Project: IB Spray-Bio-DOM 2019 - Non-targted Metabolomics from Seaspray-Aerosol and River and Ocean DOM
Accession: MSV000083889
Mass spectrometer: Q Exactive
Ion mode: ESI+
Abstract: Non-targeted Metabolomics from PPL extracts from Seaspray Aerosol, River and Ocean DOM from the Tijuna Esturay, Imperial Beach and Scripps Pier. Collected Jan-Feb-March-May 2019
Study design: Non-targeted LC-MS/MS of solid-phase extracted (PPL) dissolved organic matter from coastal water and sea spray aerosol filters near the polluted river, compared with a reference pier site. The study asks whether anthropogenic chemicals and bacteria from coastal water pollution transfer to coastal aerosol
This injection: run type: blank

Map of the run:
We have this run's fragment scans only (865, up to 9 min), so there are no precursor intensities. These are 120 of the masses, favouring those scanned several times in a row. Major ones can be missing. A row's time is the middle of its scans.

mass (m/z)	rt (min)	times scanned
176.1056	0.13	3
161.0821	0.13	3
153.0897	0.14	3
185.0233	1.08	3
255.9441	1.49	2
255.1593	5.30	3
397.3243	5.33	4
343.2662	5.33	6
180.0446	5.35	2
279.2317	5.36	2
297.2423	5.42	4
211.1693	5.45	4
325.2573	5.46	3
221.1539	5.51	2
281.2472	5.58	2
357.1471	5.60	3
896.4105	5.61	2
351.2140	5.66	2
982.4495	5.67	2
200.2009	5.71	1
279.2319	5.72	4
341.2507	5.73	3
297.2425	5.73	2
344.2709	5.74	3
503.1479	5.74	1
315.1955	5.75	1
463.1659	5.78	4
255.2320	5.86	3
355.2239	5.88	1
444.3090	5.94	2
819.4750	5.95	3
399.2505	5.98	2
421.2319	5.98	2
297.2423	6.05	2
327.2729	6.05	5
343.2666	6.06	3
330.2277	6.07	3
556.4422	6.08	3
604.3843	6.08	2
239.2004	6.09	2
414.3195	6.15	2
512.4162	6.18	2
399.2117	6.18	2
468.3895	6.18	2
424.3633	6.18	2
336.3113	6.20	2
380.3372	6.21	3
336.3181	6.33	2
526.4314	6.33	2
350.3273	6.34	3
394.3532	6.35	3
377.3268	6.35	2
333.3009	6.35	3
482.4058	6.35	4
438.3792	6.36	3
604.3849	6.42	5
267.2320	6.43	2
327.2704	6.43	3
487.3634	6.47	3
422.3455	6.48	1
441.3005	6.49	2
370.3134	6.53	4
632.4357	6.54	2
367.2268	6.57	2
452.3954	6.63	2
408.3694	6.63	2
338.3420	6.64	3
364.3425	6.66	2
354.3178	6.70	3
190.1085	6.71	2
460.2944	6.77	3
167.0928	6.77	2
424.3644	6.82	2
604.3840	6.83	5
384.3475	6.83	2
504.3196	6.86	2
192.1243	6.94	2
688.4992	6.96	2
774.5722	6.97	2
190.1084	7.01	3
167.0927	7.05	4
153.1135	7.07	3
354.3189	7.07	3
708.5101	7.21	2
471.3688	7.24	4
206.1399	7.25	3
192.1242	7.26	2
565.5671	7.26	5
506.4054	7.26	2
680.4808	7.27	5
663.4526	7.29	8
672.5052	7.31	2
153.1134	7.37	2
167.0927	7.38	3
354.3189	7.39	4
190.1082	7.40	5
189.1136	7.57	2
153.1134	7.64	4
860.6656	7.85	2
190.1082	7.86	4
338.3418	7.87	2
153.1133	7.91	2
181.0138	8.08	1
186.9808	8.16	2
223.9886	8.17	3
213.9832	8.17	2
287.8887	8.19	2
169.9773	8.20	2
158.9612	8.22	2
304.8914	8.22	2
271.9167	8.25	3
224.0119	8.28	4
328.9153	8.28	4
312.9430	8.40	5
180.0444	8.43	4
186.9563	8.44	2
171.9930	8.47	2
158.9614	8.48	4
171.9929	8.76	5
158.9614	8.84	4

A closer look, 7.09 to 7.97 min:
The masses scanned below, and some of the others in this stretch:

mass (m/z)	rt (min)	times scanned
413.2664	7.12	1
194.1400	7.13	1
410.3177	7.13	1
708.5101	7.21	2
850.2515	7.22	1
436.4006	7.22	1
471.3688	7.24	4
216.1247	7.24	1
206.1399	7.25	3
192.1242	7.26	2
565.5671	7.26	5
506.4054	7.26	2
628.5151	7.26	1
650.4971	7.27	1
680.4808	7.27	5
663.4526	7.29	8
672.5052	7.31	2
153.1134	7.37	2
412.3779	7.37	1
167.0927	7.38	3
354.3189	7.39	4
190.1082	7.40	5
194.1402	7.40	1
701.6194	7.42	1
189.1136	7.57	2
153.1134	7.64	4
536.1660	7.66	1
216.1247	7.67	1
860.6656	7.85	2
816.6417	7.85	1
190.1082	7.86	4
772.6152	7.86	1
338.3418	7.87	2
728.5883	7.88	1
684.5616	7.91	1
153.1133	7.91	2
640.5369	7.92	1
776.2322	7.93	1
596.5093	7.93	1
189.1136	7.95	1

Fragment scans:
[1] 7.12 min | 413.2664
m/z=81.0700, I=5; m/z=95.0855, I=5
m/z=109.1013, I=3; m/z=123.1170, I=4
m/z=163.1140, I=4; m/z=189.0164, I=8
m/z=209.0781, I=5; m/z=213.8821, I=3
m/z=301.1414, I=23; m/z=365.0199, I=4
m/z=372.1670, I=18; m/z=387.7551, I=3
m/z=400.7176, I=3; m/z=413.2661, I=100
[M+Na]+ of C24H38O4; a weak lead is Diisooctyl phthalate, CC(C)CCCCCOC(=O)c1ccccc1C(=O)OCCCCCC(C)C or something close to it.
Fragment ions: 413.2661 = C24H38NaO4+ precursor; 301.1414 = C16H22NaO4+; 209.0781 = C9H14NaO4+; 189.0164 = C8H6NaO4+; 123.1170 = C9H15+; 109.1013 = C8H13+; 95.0855 = C7H11+; 81.0700 = C6H9+

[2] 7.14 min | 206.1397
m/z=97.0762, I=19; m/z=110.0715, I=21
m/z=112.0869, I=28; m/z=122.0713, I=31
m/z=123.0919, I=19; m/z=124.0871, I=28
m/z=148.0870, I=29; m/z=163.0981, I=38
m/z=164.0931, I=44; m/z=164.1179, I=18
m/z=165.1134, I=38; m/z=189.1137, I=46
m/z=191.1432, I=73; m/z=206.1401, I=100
Ion formula C10H16N5+; adduct and structure open.
Fragment ions: 206.1401 = C10H16N5+ precursor; 189.1137 = C10H13N4+; 165.1134 = C8H13N4+; 164.1179 = C9H14N3+; 164.0931 = C7H10N5+; 163.0981 = C8H11N4+; 148.0870 = C8H10N3+; 124.0871 = C6H10N3+; 123.0919 = C7H11N2+; 122.0713 = C6H8N3+; 112.0869 = C5H10N3+; 110.0715 = C5H8N3+; 97.0762 = C5H9N2+

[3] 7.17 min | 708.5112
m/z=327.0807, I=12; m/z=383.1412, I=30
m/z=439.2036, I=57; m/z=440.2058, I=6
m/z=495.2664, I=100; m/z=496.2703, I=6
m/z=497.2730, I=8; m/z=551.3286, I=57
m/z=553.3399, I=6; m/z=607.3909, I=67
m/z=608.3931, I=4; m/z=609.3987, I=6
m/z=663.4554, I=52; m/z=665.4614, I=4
Precursor loses C2H7N to 663.4554. Formula candidates: C44H71NO4P+ 0.21. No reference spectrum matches.

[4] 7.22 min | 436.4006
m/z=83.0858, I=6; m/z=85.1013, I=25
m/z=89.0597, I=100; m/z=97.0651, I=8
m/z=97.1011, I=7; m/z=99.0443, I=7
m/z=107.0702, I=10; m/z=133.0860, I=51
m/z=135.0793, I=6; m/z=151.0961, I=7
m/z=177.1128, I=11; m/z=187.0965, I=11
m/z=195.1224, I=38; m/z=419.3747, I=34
[M+NH4]+ of C24H50O5; probably 2-[2-[2-(2-hexadecoxyethoxy)ethoxy]ethoxy]ethanol, CCCCCCCCCCCCCCCCOCCOCCOCCOCCO or a near isomer. Class: Organooxygen compounds.
Fragment ions: 419.3747 = C24H51O5+; 195.1224 = C8H19O5+; 151.0961 = C6H15O4+; 107.0702 = C4H11O3+; 99.0443 = C5H7O2+; 97.1011 = C7H13+; 97.0651 = C6H9O+; 85.1013 = C6H13+; 83.0858 = C6H11+

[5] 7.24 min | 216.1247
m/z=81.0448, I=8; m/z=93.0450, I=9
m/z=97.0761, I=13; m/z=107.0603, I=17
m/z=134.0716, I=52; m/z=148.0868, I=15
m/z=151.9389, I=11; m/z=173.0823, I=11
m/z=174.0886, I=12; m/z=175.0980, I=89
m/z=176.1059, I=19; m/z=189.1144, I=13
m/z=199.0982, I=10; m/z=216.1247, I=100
Ion formula C11H14N5+; adduct and structure open.
Fragment ions: 216.1247 = C11H14N5+ precursor; 199.0982 = C11H11N4+; 189.1144 = C10H13N4+; 176.1059 = C9H12N4+•; 175.0980 = C9H11N4+; 173.0823 = C9H9N4+; 148.0868 = C8H10N3+; 134.0716 = C7H8N3+; 107.0603 = C6H7N2+; 97.0761 = C5H9N2+; 93.0450 = C5H5N2+; 81.0448 = C4H5N2+

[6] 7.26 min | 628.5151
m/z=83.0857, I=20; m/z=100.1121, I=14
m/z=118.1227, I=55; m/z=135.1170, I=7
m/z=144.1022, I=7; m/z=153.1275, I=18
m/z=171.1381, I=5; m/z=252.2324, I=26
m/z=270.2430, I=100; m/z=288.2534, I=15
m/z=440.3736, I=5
Likely formula C36H69NO7 ([M+H]+, ion C36H70NO7+).
Fragment ions: 440.3736 = C26H50NO4+; 288.2534 = C16H34NO3+; 270.2430 = C16H32NO2+; 252.2324 = C16H30NO+; 171.1381 = C10H19O2+; 153.1275 = C10H17O+; 144.1022 = C7H14NO2+; 135.1170 = C10H15+; 118.1227 = C6H16NO+; 100.1121 = C6H14N+; 83.0857 = C6H11+
Ranked candidates for C36H69NO7 [M+H]+: CCCCCCCC(O)CC(=O)OC(CCCCCCC)CC(=O)OC(CCCCCCC)CC(=O)NC(CO)CC(C)C (in silico) 0.16; not listed 0.84

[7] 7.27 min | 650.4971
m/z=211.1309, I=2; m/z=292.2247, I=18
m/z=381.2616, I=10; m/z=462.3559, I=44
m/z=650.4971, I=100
Elutes with scan 6, and together they fit one molecule, C36H69NO7, as [M+H]+ there and [M+Na]+ here. The ion is then C36H69NNaO7+.
Fragment ions: 650.4971 = C36H69NNaO7+ precursor; 462.3559 = C26H49NNaO4+; 381.2616 = C20H38NaO5+; 292.2247 = C16H31NNaO2+

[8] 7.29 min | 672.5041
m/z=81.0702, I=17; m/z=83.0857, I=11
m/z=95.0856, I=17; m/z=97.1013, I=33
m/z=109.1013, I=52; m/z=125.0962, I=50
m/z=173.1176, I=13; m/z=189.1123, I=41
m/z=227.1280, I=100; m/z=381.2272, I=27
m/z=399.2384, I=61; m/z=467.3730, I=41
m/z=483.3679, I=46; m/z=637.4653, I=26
Ion formula probably C37H70NO9+.
Fragment ions: 483.3679 = C28H51O6+; 467.3730 = C28H51O5+; 399.2384 = C21H35O7+; 227.1280 = C12H19O4+; 189.1123 = C9H17O4+; 173.1176 = C9H17O3+; 125.0962 = C8H13O+; 109.1013 = C8H13+; 97.1013 = C7H13+; 95.0856 = C7H11+; 83.0857 = C6H11+; 81.0702 = C6H9+

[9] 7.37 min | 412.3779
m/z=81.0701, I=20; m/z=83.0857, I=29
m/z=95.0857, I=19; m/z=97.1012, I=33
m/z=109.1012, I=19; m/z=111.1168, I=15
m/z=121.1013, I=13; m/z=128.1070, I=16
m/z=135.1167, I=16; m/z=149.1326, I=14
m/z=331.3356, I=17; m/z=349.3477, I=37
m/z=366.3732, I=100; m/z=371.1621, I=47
Ion formula probably C25H50NO3+.
Fragment ions: 366.3732 = C24H48NO+; 349.3477 = C24H45O+; 331.3356 = C24H43+; 149.1326 = C11H17+; 135.1167 = C10H15+; 128.1070 = C7H14NO+; 121.1013 = C9H13+; 111.1168 = C8H15+; 109.1012 = C8H13+; 97.1012 = C7H13+; 95.0857 = C7H11+; 83.0857 = C6H11+; 81.0701 = C6H9+

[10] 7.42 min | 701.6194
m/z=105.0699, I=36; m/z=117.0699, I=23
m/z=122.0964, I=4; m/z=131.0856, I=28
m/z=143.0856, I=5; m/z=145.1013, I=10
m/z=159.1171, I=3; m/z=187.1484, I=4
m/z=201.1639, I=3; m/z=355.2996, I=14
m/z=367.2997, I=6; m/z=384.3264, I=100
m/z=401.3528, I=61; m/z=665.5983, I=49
[M+H]+ of C44H80N2O4; a weak lead is CCCCCCC(O)CCCCCCCCCCC(=O)NCc1cccc(CNC(=O)CCCCCCCCCCC(O)CCCCCC)c1 or something close to it.
Fragment ions: 665.5983 = C44H77N2O2+; 401.3528 = C26H45N2O+; 384.3264 = C26H42NO+; 367.2997 = C26H39O+; 355.2996 = C25H39O+; 187.1484 = C14H19+; 145.1013 = C11H13+; 143.0856 = C11H11+; 131.0856 = C10H11+; 117.0699 = C9H9+; 105.0699 = C8H9+

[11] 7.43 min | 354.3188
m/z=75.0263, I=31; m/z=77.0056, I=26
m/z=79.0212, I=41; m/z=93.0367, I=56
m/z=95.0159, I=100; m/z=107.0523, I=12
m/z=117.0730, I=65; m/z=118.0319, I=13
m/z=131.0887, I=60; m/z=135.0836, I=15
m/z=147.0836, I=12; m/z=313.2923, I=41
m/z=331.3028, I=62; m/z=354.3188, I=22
No formula scored well. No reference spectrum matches.

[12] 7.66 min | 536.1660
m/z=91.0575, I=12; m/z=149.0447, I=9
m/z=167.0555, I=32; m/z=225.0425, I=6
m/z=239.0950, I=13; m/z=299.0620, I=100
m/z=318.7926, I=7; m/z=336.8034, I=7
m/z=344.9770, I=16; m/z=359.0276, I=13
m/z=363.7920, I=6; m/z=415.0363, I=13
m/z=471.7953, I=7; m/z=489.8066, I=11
Likely siloxane background ion.

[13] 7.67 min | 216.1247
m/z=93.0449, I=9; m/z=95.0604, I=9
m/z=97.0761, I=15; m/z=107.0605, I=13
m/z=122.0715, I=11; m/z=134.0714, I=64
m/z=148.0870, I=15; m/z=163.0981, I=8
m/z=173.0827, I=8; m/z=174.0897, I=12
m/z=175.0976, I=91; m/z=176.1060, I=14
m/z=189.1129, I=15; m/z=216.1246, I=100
Ion formula C11H14N5+; adduct and structure open.
Fragment ions: 189.1129 = C10H13N4+; 176.1060 = C9H12N4+•; 175.0976 = C9H11N4+; 174.0897 = C9H10N4+•; 173.0827 = C9H9N4+; 163.0981 = C8H11N4+; 148.0870 = C8H10N3+; 134.0714 = C7H8N3+; 122.0715 = C6H8N3+; 107.0605 = C6H7N2+; 97.0761 = C5H9N2+; 95.0604 = C5H7N2+; 93.0449 = C5H5N2+

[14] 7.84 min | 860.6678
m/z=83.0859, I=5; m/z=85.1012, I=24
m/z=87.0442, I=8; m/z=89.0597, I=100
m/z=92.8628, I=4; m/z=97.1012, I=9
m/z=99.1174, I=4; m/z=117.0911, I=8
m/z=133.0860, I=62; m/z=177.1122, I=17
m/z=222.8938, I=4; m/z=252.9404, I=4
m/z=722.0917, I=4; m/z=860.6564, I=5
[M+NH4]+ of C44H90O14; a weak lead is CCCCCCCCCCCCCCCCCCOCCOCCOCCOCCOCCOCCOCCOCCOCCOCCOCCOCCOCCO or something close to it. Class: Organooxygen compounds.
Fragment ions: 177.1122 = C8H17O4+; 133.0860 = C6H13O3+; 117.0911 = C6H13O2+; 97.1012 = C7H13+; 89.0597 = C4H9O2+; 87.0442 = C4H7O2+; 85.1012 = C6H13+; 83.0859 = C6H11+

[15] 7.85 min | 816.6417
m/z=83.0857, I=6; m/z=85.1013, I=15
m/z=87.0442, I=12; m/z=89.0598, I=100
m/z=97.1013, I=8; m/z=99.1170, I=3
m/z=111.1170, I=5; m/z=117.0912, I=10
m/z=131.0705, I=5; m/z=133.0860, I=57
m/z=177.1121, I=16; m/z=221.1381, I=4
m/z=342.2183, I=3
Likely formula C42H86O13 ([M+NH4]+, ion C42H90NO13+).
Fragment ions: 177.1121 = C8H17O4+; 133.0860 = C6H13O3+; 131.0705 = C6H11O3+; 117.0912 = C6H13O2+; 111.1170 = C8H15+; 97.1013 = C7H13+; 89.0598 = C4H9O2+; 87.0442 = C4H7O2+; 85.1013 = C6H13+; 83.0857 = C6H11+

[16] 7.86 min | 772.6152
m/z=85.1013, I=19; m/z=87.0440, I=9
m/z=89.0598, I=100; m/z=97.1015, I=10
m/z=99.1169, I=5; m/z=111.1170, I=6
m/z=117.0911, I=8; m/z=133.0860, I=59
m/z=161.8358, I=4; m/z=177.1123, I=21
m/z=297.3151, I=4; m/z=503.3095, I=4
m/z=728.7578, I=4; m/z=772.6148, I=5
[M+NH4]+ of C40H82O12; probably CCCCCCCCCCCCCCCCCCOCCOCCOCCOCCOCCOCCOCCOCCOCCOCCOCCO or a near isomer.
Fragment ions: 772.6148 = C40H86NO12+ precursor; 177.1123 = C8H17O4+; 133.0860 = C6H13O3+; 117.0911 = C6H13O2+; 111.1170 = C8H15+; 99.1169 = C7H15+; 97.1015 = C7H13+; 89.0598 = C4H9O2+; 87.0440 = C4H7O2+; 85.1013 = C6H13+

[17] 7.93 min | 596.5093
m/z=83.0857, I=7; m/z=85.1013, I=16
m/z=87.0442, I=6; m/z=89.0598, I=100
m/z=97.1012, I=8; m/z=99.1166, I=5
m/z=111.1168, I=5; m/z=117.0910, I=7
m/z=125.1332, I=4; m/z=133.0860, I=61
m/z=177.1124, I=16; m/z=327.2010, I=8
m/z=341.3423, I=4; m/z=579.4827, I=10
Likely formula C32H66O8 ([M+NH4]+, ion C32H70NO8+).
Fragment ions: 579.4827 = C32H67O8+; 327.2010 = C14H31O8+; 117.0910 = C6H13O2+; 111.1168 = C8H15+; 99.1166 = C7H15+; 97.1012 = C7H13+; 87.0442 = C4H7O2+; 85.1013 = C6H13+; 83.0857 = C6H11+
Ranked candidates for C32H66O8 [M+NH4]+: CCCCCCCCCCCCCCCCCCOCCOCCOCCOCCOCCOCCOCCO 0.51; not listed 0.49

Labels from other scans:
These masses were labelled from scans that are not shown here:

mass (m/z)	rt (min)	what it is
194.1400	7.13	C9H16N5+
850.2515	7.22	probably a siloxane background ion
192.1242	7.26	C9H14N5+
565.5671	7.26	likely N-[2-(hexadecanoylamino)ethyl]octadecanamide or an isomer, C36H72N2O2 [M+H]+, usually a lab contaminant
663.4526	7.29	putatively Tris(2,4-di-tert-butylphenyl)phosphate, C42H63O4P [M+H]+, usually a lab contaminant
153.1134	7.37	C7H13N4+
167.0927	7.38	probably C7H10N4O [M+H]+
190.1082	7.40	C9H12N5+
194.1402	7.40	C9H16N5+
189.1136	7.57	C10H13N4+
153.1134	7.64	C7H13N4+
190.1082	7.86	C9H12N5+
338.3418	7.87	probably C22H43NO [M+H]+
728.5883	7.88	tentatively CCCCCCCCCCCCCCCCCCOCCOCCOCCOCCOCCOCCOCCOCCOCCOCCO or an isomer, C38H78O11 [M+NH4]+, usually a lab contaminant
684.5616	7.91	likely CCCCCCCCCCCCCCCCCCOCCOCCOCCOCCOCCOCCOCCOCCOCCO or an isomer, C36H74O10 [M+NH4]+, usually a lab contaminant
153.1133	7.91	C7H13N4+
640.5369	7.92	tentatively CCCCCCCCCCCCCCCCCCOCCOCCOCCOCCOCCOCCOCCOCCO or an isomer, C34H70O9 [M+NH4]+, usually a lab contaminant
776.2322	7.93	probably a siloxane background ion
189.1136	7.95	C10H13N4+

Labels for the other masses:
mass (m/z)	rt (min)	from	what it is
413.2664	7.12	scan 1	tentatively Diisooctyl phthalate or an isomer, C24H38O4 [M+Na]+, usually a lab contaminant
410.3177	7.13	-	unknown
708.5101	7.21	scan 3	unknown
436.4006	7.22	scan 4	likely 2-[2-[2-(2-hexadecoxyethoxy)ethoxy]ethoxy]ethanol or an isomer, C24H50O5 [M+NH4]+, usually a lab contaminant
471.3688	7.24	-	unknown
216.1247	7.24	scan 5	C11H14N5+
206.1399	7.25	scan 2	C10H16N5+
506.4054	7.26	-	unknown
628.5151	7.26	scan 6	probably C36H69NO7 [M+H]+
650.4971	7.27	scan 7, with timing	probably [M+Na]+ of the molecule that gives 628.5151 (C36H69NO7)
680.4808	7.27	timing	probably [M+NH4]+ of the molecule that gives 663.4526 (putatively Tris(2,4-di-tert-butylphenyl)phosphate), usually a lab contaminant
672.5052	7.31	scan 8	tentatively C37H70NO9+
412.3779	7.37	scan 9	tentatively C25H50NO3+
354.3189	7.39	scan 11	unknown
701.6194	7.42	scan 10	tentatively CCCCCCC(O)CCCCCCCCCCC(=O)NCc1cccc(CNC(=O)CCCCCCCCCCC(O)CCCCCC)c1 or an isomer, C44H80N2O4 [M+H]+, usually a lab contaminant
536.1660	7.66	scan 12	probably a siloxane background ion
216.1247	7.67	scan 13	C11H14N5+
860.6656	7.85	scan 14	tentatively CCCCCCCCCCCCCCCCCCOCCOCCOCCOCCOCCOCCOCCOCCOCCOCCOCCOCCOCCO or an isomer, C44H90O14 [M+NH4]+, usually a lab contaminant
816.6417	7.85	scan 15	probably C42H86O13 [M+NH4]+, in a PEG-type series, so probably a contaminant
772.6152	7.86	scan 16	likely CCCCCCCCCCCCCCCCCCOCCOCCOCCOCCOCCOCCOCCOCCOCCOCCOCCO or an isomer, C40H82O12 [M+NH4]+, usually a lab contaminant
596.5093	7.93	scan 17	probably C32H66O8 [M+NH4]+, in a PEG-type series, so probably a contaminant

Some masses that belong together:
- At 7.26 min, 2 masses probably come from one molecule, C36H69NO7: 628.5151 [M+H]+ and 650.4971 [M+Na]+.
- At 7.29 min, 2 masses probably come from one molecule, putatively Tris(2,4-di-tert-butylphenyl)phosphate (C42H63O4P), usually a lab contaminant: 663.4526 [M+H]+ and 680.4808 [M+NH4]+.